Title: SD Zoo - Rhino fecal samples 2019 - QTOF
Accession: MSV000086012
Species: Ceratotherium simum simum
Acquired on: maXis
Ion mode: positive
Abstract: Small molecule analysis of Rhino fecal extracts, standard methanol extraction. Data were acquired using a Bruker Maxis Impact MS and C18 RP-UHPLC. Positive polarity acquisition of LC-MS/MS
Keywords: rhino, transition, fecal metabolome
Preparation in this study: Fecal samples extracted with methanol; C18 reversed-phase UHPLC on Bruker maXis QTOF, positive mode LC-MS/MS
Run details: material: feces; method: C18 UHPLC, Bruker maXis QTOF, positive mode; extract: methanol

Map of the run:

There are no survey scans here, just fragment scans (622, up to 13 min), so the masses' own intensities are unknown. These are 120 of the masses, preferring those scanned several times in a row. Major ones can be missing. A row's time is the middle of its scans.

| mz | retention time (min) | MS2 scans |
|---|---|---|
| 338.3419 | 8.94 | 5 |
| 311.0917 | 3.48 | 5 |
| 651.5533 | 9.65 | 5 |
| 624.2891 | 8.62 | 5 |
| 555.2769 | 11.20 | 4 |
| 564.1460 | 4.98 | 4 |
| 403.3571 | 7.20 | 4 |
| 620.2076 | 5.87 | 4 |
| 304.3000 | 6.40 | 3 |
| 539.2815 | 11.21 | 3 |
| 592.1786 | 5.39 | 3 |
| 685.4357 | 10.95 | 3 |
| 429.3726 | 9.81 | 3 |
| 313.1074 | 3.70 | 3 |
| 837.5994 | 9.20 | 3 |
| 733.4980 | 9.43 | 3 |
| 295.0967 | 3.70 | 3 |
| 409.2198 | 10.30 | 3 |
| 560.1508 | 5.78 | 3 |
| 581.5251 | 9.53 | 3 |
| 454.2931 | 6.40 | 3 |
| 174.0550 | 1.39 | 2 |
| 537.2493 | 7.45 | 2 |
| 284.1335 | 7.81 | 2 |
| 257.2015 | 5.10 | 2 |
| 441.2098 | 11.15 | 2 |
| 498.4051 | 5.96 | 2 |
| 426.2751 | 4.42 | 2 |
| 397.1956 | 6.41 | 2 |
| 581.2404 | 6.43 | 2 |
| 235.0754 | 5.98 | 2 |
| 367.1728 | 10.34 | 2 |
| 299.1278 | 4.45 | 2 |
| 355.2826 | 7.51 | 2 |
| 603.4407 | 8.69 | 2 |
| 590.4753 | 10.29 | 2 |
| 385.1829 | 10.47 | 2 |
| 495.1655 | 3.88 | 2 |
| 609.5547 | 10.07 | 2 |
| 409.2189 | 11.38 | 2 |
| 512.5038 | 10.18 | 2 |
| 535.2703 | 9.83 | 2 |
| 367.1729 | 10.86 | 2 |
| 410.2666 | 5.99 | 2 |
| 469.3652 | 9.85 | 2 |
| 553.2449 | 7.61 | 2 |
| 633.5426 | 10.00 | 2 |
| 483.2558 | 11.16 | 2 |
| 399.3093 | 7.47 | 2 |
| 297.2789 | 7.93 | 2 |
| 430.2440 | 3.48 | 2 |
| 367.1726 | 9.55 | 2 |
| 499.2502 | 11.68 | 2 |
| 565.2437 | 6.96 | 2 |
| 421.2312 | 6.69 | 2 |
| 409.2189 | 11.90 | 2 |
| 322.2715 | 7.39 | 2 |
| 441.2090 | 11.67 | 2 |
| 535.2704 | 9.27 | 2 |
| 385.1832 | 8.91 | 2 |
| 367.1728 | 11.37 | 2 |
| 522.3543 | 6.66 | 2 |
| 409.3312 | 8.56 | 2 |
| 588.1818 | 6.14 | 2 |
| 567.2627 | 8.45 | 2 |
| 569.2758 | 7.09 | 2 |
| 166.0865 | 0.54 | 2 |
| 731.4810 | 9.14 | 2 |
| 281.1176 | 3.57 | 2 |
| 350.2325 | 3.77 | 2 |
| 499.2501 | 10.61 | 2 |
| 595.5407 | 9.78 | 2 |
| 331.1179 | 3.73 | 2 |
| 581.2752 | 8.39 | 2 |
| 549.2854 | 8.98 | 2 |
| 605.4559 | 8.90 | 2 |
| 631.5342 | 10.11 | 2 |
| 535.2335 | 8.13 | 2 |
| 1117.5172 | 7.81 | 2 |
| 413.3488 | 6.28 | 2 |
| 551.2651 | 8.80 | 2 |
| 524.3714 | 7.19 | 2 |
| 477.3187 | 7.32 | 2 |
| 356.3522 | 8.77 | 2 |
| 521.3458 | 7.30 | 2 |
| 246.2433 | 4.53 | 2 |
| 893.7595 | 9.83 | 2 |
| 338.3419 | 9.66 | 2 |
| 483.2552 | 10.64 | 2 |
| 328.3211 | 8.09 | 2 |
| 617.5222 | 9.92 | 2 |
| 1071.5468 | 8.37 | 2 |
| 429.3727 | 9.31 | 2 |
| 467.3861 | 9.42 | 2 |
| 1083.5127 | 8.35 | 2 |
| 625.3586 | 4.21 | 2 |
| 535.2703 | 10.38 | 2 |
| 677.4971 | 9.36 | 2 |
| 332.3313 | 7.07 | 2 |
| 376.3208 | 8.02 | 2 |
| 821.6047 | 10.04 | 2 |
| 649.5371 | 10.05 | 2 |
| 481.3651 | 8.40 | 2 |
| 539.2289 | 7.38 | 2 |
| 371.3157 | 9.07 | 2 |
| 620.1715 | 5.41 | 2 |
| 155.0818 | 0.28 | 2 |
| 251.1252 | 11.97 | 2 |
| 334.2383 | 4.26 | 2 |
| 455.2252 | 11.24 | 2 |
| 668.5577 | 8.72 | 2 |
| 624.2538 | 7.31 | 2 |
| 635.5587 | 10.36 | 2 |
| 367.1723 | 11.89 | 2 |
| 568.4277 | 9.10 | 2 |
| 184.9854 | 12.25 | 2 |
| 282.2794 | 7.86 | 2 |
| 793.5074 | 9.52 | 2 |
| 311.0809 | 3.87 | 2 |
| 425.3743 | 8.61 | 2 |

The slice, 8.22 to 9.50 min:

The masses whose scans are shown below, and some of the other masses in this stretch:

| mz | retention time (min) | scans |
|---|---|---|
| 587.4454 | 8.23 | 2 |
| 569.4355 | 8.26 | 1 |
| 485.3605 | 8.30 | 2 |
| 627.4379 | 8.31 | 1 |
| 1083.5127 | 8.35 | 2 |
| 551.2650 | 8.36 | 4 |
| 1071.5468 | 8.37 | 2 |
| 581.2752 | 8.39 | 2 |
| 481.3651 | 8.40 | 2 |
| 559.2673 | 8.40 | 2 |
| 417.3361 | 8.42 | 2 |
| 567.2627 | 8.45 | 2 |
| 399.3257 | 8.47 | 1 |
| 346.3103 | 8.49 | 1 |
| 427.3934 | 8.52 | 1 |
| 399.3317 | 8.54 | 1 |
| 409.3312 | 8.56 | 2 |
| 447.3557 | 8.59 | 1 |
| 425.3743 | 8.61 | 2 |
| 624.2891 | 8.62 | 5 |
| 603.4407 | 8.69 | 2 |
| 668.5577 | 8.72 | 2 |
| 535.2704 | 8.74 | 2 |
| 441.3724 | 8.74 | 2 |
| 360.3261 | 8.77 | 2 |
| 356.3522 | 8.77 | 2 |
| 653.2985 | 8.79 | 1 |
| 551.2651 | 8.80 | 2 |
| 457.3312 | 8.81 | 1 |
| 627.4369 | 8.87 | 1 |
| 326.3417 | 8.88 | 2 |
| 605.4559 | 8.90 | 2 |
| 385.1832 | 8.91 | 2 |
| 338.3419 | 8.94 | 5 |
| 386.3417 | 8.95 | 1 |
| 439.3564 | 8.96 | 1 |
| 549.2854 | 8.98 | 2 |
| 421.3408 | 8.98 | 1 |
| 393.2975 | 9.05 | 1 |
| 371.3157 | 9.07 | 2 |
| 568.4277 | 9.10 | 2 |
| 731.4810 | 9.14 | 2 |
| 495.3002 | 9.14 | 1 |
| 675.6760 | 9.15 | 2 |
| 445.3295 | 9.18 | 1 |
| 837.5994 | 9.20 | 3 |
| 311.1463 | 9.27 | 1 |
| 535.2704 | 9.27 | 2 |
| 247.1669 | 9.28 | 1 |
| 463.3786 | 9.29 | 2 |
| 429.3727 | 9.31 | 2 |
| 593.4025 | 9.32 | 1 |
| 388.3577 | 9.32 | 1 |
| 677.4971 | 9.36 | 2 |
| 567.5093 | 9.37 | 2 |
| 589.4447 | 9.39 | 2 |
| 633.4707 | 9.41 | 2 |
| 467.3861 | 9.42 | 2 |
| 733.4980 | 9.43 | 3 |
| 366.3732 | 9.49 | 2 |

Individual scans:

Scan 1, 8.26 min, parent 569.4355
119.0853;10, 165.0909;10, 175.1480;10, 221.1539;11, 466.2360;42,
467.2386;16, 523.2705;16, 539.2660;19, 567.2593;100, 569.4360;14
The ion is C40H57O2+. Some main peaks are unassigned, so the spectrum may be mixed.

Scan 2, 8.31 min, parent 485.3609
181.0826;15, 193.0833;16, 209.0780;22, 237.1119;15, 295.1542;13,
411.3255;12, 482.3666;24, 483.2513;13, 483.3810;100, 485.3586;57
No confident formula. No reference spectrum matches.

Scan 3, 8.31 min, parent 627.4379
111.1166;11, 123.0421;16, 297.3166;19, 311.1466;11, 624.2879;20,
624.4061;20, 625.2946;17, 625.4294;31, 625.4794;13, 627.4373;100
By mass alone: 111.1166 C8H15+. No confident formula. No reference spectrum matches.

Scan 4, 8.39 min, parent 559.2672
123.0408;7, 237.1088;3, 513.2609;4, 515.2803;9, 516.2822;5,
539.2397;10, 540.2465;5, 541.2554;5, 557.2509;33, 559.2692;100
Tentative composition C33H36N4NaO3+. A better scan would help confirm this.

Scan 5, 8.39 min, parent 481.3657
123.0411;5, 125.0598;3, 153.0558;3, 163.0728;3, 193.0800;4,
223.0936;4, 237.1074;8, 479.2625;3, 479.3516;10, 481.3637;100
By mass alone: 125.0598 C7H9O2+. No confident formula. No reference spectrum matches.

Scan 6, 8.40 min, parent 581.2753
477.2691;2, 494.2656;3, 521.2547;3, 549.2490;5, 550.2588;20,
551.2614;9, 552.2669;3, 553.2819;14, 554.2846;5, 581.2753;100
Precursor loses CO to 553.2819, CH4O to 549.2490, C2H4O2 to 521.2547. No confident formula. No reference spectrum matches.

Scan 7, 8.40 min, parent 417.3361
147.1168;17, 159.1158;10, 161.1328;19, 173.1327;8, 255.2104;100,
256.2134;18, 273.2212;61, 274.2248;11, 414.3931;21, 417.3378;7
[M+H]+ of C27H44O3. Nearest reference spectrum Tigogenin, CC1CCC2(OC1)OC1CC3C4CCC5CC(O)CCC5(C)C4CCC3(C)C1C2C; the fit is partial, so an isomer is as likely. Belongs to Prenol lipids.
Peak assignments:
  417.3378 = C27H45O3+ precursor
  273.2212 = C19H29O+
  255.2104 = C19H27+
  173.1327 = C13H17+
  161.1328 = C12H17+
  147.1168 = C11H15+

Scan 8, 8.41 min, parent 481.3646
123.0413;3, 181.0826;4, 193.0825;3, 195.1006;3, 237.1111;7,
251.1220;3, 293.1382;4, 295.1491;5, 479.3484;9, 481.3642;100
No confident formula. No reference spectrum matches.

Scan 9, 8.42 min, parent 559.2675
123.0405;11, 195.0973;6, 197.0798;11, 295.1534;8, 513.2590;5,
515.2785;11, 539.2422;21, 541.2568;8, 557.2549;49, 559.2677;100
Tentative composition C33H36N4NaO3+. A better scan would help confirm this.

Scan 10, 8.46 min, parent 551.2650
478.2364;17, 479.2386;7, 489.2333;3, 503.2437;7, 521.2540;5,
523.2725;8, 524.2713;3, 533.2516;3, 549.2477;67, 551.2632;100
Precursor loses CO to 523.2725. Tentative formulas, best first: C27H44NaO8S+ 0.23. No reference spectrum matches.

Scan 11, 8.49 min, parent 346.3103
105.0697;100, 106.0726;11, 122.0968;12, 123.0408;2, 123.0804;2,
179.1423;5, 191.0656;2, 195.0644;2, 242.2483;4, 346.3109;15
Likely formula C23H39NO ([M+H]+, ion C23H40NO+). Confidence 0.99. Likely class: Fatty Acyls.
Possible structures for C23H39NO [M+H]+ (probability):
  N-(2-phenylethyl)pentadecanamide, CCCCCCCCCCCCCCC(=O)NCCc1ccccc1, p=5%
  none of these, p=95%
Peak assignments:
  346.3109 = C23H40NO+ precursor
  179.1423 = C12H19O+
  122.0968 = C8H12N+
  105.0697 = C8H9+

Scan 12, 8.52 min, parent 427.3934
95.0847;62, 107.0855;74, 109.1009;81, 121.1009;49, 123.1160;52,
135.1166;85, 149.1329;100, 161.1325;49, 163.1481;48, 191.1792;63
Likely formula C30H50O ([M+H]+, ion C30H51O+). Confidence 0.90. Likely class: Prenol lipids.
Possible structures for C30H50O [M+H]+ (probability):
  Friedelin, CC1C(=O)CCC2C1(C)CCC1C2(C)CCC2(C)C3CC(C)(C)CCC3(C)CCC12C, p=48%
  Germanicol, CC1(C)C=C2C3CCC4C5(C)CCC(O)C(C)(C)C5CCC4(C)C3(C)CCC2(C)CC1, p=8%
  CC1C(=O)CCC2C1(C)CCC1(C)C3(C)CCC4(C)CCC(C)(C)CC4C3CCC21C, p=5%
  CC1CC(C)(C)CC2C1CCC1(C)C3CCC4(C)C(C)C(=O)CCC4C3(C)CCC21C, p=3%
  none of these, p=36%
Peak assignments:
  191.1792 = C14H23+
  163.1481 = C12H19+
  161.1325 = C12H17+
  149.1329 = C11H17+
  135.1166 = C10H15+
  123.1160 = C9H15+
  121.1009 = C9H13+
  109.1009 = C8H13+
  107.0855 = C8H11+
  95.0847 = C7H11+

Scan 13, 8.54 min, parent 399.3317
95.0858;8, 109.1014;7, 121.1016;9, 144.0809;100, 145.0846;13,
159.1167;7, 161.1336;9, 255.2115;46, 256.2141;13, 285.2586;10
By mass alone: 159.1167 C12H15+, 144.0809 C10H10N+, 121.1016 C9H13+, 109.1014 C8H13+, 95.0858 C7H11+. No confident formula. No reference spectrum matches.

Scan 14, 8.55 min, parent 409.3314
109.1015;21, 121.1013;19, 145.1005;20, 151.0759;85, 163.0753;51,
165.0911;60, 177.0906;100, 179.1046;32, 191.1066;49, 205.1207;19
Tentative formulas, best first: C25H45O4+ 0.80. The first would be C25H44O4 as [M+H]+. Assuming C25H45O4+: fragment formulas: 191.1066 C12H15O2+, 177.0906 C11H13O2+, 165.0911 C10H13O2+, 163.0753 C10H11O2+, 151.0759 C9H11O2+, 145.1005 C11H13+, 121.1013 C9H13+, 109.1015 C8H13+. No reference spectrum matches.

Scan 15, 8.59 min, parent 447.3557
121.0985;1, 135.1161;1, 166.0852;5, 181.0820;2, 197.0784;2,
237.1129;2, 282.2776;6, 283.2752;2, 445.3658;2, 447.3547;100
No confident formula. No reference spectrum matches.

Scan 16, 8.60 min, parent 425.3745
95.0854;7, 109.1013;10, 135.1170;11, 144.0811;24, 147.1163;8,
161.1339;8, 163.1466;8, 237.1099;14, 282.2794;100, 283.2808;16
By mass alone: 147.1163 C11H15+, 144.0811 C10H10N+, 135.1170 C10H15+, 109.1013 C8H13+, 95.0854 C7H11+. Tentative formulas, best first: C25H49N2O3+ 0.30. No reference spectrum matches.

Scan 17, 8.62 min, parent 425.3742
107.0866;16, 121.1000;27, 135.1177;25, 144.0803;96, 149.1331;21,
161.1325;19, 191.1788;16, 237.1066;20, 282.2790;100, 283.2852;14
Tentative formulas, best first: C25H49N2O3+ 0.62. The first would be C25H48N2O3 as [M+H]+. Assuming C25H49N2O3+: fragments: 282.2790 C18H36NO+, 191.1788 C14H23+, 161.1325 C12H17+, 149.1331 C11H17+, 144.0803 C10H10N+, 135.1177 C10H15+, 107.0866 C8H11+. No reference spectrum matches.

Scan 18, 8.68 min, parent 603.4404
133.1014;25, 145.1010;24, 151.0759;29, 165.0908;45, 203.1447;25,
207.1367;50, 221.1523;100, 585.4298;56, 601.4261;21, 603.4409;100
Tentative composition C40H59O4+. Confidence 0.89. Likely class: Prenol lipids.
Peak assignments:
  603.4409 = C40H59O4+ precursor
  585.4298 = C40H57O3+
  165.0908 = C10H13O2+
  151.0759 = C9H11O2+
  145.1010 = C11H13+
  133.1014 = C10H13+

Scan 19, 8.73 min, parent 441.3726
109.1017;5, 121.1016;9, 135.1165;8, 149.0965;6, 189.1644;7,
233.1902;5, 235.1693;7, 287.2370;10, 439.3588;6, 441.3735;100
C30H48O2, [M+H]+: 11-oxo-alpha-amyrin or an isomer (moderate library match). C12(C)CCC(C)C(C)C1C1=CC(=O)C3C4(C)CCC(O)C(C)(C)C4CCC3(C)C1(C)CC2. Class: Lipids and lipid-like molecules > Prenol lipids.
Peak assignments:
  441.3735 = C30H49O2+ precursor
  287.2370 = C20H31O+
  235.1693 = C15H23O2+
  233.1902 = C16H25O+
  189.1644 = C14H21+
  149.0965 = C10H13O+
  135.1165 = C10H15+
  121.1016 = C9H13+
  109.1017 = C8H13+

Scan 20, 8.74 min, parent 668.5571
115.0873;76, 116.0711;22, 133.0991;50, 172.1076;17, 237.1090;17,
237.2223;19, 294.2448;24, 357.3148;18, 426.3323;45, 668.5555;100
By mass alone: 172.1076 C7H14N3O2+, 116.0711 C5H10NO2+, 115.0873 C5H11N2O+. No confident formula. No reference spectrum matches.

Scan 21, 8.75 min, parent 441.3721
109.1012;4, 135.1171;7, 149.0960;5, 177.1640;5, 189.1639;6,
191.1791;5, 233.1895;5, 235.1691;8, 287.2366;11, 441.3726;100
C30H48O2, [M+H]+: 11-oxo-alpha-amyrin or an isomer (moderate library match). C12(C)CCC3(C)CCC(C)C(C)C3C1=CC(=O)C1C3(C)CCC(O)C(C)(C)C3CCC12C. Class: Lipids and lipid-like molecules > Prenol lipids.
Peak assignments:
  441.3726 = C30H49O2+ precursor
  287.2366 = C20H31O+
  235.1691 = C15H23O2+
  233.1895 = C16H25O+
  191.1791 = C14H23+
  189.1639 = C14H21+
  177.1640 = C13H21+
  149.0960 = C10H13O+
  135.1171 = C10H15+
  109.1012 = C8H13+

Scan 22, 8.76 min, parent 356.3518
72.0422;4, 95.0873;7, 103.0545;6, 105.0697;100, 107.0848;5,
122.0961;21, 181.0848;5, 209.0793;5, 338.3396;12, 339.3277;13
Tentative composition C22H46NO2+. This ion alone may not settle the call. Confidence 0.50.
Peak assignments:
  339.3277 = C22H43O2+
  122.0961 = C8H12N+
  107.0848 = C8H11+
  105.0697 = C8H9+

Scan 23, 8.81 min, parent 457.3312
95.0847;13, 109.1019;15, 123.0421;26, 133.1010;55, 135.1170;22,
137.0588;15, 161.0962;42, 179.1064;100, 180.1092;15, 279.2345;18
Tentative composition C29H45O4+. Confidence 0.82.
Possible structures for C29H44O4 [M+H]+ (probability):
  CC12CCC(C(=O)O)CC1C1=CC(=O)C3C4(C)CCC(O)C(C)(C)C4CCC3(C)C1(C)CC2, p=18%
  CC(C)=CCCC1=C2C(CC3(C)C2CC(O)C2C4(C)CCC(O)C(C)C4CCC23C)OC1=O, p=6%
  CC1(C(=O)O)CCC2(C)CCC3C(=CC(=O)C4C3(C)CCC3C(C)(C)C(O)CCC34C)C2C1, p=3%
  none of these, p=73%
Peak assignments:
  179.1064 = C11H15O2+
  161.0962 = C11H13O+
  135.1170 = C10H15+
  133.1010 = C10H13+
  109.1019 = C8H13+
  95.0847 = C7H11+

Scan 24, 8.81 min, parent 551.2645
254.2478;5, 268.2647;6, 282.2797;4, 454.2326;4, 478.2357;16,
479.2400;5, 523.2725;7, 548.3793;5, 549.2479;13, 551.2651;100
No confident formula. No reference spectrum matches.

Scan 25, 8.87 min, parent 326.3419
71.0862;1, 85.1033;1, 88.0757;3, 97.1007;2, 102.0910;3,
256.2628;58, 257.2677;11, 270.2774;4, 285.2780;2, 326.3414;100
Likely formula C21H43NO ([M+H]+, ion C21H44NO+). Confidence 0.96. Likely class: Fatty Acyls.
Possible structures for C21H43NO [M+H]+ (probability):
  amylamine-C16:0, CCCCCCCCCCCCCCCC(=O)NCCCCC, p=16%
  N-(3-methylbutyl)hexadecanamide, CCCCCCCCCCCCCCCC(=O)NCCC(C)C, p=10%
  CCCCCCCCCCCCCCCC(=O)NCC(C)CC (in silico), p=6%
  none of these, p=68%
Peak assignments:
  326.3414 = C21H44NO+ precursor
  256.2628 = C16H34NO+
  102.0910 = C5H12NO+
  88.0757 = C4H10NO+

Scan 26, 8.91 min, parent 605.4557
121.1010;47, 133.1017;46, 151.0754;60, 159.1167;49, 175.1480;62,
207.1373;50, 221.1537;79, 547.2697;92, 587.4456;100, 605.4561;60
Tentative composition C40H61O4+. Confidence 0.89. Likely class: Prenol lipids.
Peak assignments:
  605.4561 = C40H61O4+ precursor
  587.4456 = C40H59O3+
  221.1537 = C14H21O2+
  207.1373 = C13H19O2+
  175.1480 = C13H19+
  159.1167 = C12H15+
  151.0754 = C9H11O2+
  133.1017 = C10H13+
  121.1010 = C9H13+

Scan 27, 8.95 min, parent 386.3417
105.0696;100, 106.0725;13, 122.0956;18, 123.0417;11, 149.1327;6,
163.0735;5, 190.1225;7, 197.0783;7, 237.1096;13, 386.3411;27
The ion is C26H44NO+. Confidence 1.00.
Peak assignments:
  386.3411 = C26H44NO+ precursor
  190.1225 = C12H16NO+
  149.1327 = C11H17+
  105.0696 = C8H9+

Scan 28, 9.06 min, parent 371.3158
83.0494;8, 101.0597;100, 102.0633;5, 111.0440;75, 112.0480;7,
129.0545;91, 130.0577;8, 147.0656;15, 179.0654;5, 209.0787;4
Level 3: C22H42O4 | [M+H]+ | Di(2-ethylhexyl) adipate or isomer | CCCCC(CC)COC(=O)CCCCC(=O)OCC(CC)CCCC. Belongs to Lipids and lipid-like molecules / Fatty Acyls.
Peak assignments:
  147.0656 = C6H11O4+
  129.0545 = C6H9O3+
  111.0440 = C6H7O2+
  101.0597 = C5H9O2+
  83.0494 = C5H7O+

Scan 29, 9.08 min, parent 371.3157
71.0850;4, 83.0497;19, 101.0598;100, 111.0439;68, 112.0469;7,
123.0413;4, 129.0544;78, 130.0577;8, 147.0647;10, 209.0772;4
C22H42O4, seen as [M+H]+. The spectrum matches Di(2-ethylhexyl) adipate, CCCCC(CC)COC(=O)CCCCC(=O)OCC(CC)CCCC (MSI level 2). Belongs to Fatty Acyls.
Peak assignments:
  147.0647 = C6H11O4+
  129.0544 = C6H9O3+
  111.0439 = C6H7O2+
  101.0598 = C5H9O2+
  83.0497 = C5H7O+
  71.0850 = C5H11+

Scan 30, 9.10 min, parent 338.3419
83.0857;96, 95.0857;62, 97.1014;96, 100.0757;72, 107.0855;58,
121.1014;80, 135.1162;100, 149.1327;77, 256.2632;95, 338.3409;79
The ion is C22H44NO+. Confidence 1.00. Likely class: Fatty Acyls.
Peak assignments:
  338.3409 = C22H44NO+ precursor
  256.2632 = C16H34NO+
  149.1327 = C11H17+
  135.1162 = C10H15+
  121.1014 = C9H13+
  107.0855 = C8H11+
  100.0757 = C5H10NO+
  97.1014 = C7H13+
  95.0857 = C7H11+
  83.0857 = C6H11+

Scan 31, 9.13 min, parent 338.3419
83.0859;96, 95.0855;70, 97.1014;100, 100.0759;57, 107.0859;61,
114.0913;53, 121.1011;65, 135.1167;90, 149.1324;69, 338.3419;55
The ion is C22H44NO+. Confidence 1.00. Likely class: Fatty Acyls.
Peak assignments:
  338.3419 = C22H44NO+ precursor
  149.1324 = C11H17+
  135.1167 = C10H15+
  121.1011 = C9H13+
  114.0913 = C6H12NO+
  107.0859 = C8H11+
  100.0759 = C5H10NO+
  97.1014 = C7H13+
  95.0855 = C7H11+
  83.0859 = C6H11+

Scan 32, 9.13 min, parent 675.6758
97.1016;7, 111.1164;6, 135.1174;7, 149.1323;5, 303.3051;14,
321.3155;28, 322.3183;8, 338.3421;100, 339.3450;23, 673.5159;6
The ion is C44H87N2O2+. Confidence 0.99. Likely class: Fatty Acyls.
Peak assignments:
  338.3421 = C22H44NO+
  321.3155 = C22H41O+
  303.3051 = C22H39+
  149.1323 = C11H17+
  135.1174 = C10H15+
  111.1164 = C8H15+
  97.1016 = C7H13+

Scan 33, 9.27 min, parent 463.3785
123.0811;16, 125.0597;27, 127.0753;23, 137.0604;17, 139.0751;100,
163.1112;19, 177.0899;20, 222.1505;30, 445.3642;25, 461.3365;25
The ion is C29H51O4+. Confidence 0.96.
Possible structures for C29H50O4 [M+H]+ (probability):
  Alpha-Tocospiro A, CC(=O)C1(O)C(C)=C(C)C(=O)C12CCC(C)(CCCC(C)CCCC(C)CCCC(C)C)O2, p=16%
  CC(=O)C12OC(C)(CCCC(C)CCCC(C)CCCC(C)C)CCC1(O)C(=O)C(C)=C2C, p=3%
  none of these, p=81%
Peak assignments:
  163.1112 = C11H15O+
  139.0751 = C8H11O2+
  137.0604 = C8H9O2+
  127.0753 = C7H11O2+
  125.0597 = C7H9O2+
  123.0811 = C8H11O+

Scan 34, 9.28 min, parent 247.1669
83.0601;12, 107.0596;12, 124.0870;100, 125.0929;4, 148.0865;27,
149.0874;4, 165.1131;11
Tentative composition C12H19N6+. Confidence 0.74.
Peak assignments:
  165.1131 = C8H13N4+
  148.0865 = C8H10N3+
  124.0870 = C6H10N3+
  107.0596 = C6H7N2+
  83.0601 = C4H7N2+

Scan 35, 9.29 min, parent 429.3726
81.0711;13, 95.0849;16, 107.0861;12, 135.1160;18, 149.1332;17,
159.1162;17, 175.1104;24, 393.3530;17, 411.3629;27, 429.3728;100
Likely formula C29H48O2 ([M+H]+, ion C29H49O2+). Confidence 0.93. Likely class: Steroids and steroid derivatives.
Possible structures for C29H48O2 [M+H]+ (probability):
  CCC(CCC(C)C1CCC2C3C(=O)C=C4CC(O)CCC4(C)C3CCC12C)C(C)C, p=21%
  Stigmastane-3,6-dione, CCC(CCC(C)C1CCC2C3CC(=O)C4CC(=O)CCC4(C)C3CCC12C)C(C)C, p=8%
  CCC(CCC(C)C1CCC2C3C(C=O)=C4CC(O)CCC4(C)C3CCC12C)C(C)C, p=8%
  none of these, p=63%
Peak assignments:
  429.3728 = C29H49O2+ precursor
  411.3629 = C29H47O+
  393.3530 = C29H45+
  159.1162 = C12H15+
  149.1332 = C11H17+
  107.0861 = C8H11+
  95.0849 = C7H11+

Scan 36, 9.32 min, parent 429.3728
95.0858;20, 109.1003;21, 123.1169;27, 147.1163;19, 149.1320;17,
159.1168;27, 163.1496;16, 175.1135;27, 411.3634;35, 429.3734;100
The ion is C29H49O2+. Confidence 0.99.
Peak assignments:
  429.3734 = C29H49O2+ precursor
  411.3634 = C29H47O+
  159.1168 = C12H15+
  149.1320 = C11H17+
  147.1163 = C11H15+
  123.1169 = C9H15+
  95.0858 = C7H11+

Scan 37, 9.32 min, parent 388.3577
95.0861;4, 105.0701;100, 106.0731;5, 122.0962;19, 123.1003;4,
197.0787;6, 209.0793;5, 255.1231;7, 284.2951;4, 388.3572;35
Tentative formulas, best first: C26H46NO+ 0.77. The first would be C26H45NO as [M+H]+. Assuming C26H46NO+: fragments: 284.2951 C18H38NO+, 122.0962 C8H12N+, 105.0701 C8H9+. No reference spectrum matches.

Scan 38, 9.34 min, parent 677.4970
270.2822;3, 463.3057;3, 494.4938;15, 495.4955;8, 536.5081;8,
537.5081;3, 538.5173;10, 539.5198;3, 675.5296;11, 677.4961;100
No confident formula. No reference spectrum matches.

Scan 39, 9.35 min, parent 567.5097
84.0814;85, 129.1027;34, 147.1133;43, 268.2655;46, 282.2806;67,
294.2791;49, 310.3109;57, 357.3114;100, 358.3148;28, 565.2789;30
Likely formula C34H66N2O4 ([M+H]+, ion C34H67N2O4+). Confidence 0.93. Likely class: Carboxylic acids and derivatives.
Possible structures for C34H66N2O4 [M+H]+ (probability):
  2,6-bis(tetradecanoylamino)hexanoic acid, CCCCCCCCCCCCCC(=O)NCCCCC(NC(=O)CCCCCCCCCCCCC)C(=O)O, p=48%
  6-amino-2-[di(tetradecanoyl)amino]hexanoic acid, CCCCCCCCCCCCCC(=O)N(C(=O)CCCCCCCCCCCCC)C(CCCCN)C(=O)O, p=8%
  6-(dodecanoylamino)-2-(hexadecanoylamino)hexanoic acid, CCCCCCCCCCCCCCCC(=O)NC(CCCCNC(=O)CCCCCCCCCCC)C(=O)O, p=4%
  CCCCCCCCCCCCCC(=O)N(CCCCC(N)C(=O)O)C(=O)CCCCCCCCCCCCC (in silico), p=3%
  none of these, p=37%
Peak assignments:
  357.3114 = C20H41N2O3+
  310.3109 = C20H40NO+
  294.2791 = C19H36NO+
  282.2806 = C18H36NO+
  147.1133 = C6H15N2O2+
  129.1027 = C6H13N2O+
  84.0814 = C5H10N+

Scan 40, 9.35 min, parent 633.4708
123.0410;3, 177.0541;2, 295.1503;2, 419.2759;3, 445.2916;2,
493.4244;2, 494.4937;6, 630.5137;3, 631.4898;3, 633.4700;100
No confident formula. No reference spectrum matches.

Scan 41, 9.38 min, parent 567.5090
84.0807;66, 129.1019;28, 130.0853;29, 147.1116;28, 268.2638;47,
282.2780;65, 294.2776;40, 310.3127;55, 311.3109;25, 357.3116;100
By mass alone: 84.0807 C5H10N+. No confident formula. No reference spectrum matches.

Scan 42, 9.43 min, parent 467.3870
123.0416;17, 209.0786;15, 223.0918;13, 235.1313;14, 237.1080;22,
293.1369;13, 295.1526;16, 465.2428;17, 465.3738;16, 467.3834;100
No confident formula. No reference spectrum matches.

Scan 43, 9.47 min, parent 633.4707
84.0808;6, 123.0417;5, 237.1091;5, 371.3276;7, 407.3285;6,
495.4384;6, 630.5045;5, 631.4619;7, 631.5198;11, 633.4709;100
By mass alone: 84.0808 C5H10N+. No confident formula. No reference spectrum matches.

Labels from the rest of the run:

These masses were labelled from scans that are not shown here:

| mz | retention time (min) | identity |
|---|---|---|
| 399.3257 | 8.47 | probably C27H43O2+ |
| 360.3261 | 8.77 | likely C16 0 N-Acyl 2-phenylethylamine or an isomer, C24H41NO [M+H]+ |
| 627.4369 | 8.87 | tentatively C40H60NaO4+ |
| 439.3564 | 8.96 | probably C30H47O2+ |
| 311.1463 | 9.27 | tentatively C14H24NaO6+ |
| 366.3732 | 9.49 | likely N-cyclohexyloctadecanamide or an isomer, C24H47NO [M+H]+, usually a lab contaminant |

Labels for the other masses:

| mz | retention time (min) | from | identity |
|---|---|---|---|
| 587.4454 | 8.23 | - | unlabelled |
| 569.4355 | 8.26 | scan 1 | probably C40H57O2+ (the spectrum may be mixed) |
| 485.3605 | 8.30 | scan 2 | unlabelled |
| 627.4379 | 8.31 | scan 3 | unlabelled |
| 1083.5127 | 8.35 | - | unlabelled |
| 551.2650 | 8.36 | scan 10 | unlabelled |
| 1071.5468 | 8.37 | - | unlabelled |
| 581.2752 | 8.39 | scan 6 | unlabelled |
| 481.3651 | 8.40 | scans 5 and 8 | unlabelled |
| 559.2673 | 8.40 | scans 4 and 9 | tentatively C33H36N4NaO3+ |
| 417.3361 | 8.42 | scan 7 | tentatively Tigogenin or an isomer, C27H44O3 [M+H]+ |
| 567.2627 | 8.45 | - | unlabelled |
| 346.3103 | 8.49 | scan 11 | probably C23H39NO [M+H]+ |
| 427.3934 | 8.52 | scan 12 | probably C30H50O [M+H]+ |
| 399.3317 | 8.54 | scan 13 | unlabelled |
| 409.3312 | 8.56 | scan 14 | unlabelled |
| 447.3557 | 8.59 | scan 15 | unlabelled |
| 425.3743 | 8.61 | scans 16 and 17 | unlabelled |
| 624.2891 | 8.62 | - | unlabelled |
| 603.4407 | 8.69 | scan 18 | tentatively C40H59O4+ |
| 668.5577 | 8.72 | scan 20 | unlabelled |
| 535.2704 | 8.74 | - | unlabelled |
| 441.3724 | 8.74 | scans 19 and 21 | tentatively 11-oxo-alpha-amyrin or an isomer, C30H48O2 [M+H]+ |
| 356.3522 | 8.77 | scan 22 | tentatively C22H46NO2+ |
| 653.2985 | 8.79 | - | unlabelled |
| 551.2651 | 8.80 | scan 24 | unlabelled |
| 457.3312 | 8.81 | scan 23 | tentatively C29H45O4+ |
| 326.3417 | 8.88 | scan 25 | probably C21H43NO [M+H]+ |
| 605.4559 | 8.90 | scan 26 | tentatively C40H61O4+ |
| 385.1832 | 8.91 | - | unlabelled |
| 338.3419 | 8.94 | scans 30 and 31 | C22H44NO+ |
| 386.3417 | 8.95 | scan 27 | C26H44NO+ |
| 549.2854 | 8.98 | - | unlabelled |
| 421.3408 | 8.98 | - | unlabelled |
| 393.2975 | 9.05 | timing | probably [M+Na]+ of the molecule that gives 371.3157 (putatively Di(2-ethylhexyl) adipate), usually a lab contaminant |
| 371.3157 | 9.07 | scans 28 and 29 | putatively Di(2-ethylhexyl) adipate, C22H42O4 [M+H]+, usually a lab contaminant |
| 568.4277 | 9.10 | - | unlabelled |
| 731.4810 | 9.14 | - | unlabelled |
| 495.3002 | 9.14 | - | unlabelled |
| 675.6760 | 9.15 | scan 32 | C44H87N2O2+ |
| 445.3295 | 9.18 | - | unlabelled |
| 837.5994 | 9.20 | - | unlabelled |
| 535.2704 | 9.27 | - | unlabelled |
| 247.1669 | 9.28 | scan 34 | tentatively C12H19N6+ |
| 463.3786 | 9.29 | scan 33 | C29H51O4+ |
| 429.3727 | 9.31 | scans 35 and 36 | probably C29H48O2 [M+H]+ |
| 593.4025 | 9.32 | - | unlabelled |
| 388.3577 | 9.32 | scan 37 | unlabelled |
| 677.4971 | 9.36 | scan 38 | unlabelled |
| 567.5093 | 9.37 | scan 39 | probably C34H66N2O4 [M+H]+ |
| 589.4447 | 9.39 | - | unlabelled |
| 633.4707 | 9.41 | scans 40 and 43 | unlabelled |
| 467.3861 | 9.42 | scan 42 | unlabelled |
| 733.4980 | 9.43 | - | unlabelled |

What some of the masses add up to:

- At 9.07 min, 2 masses probably come from one molecule, putatively Di(2-ethylhexyl) adipate (C22H42O4), usually a lab contaminant: 371.3157 [M+H]+ and 393.2975 [M+Na]+.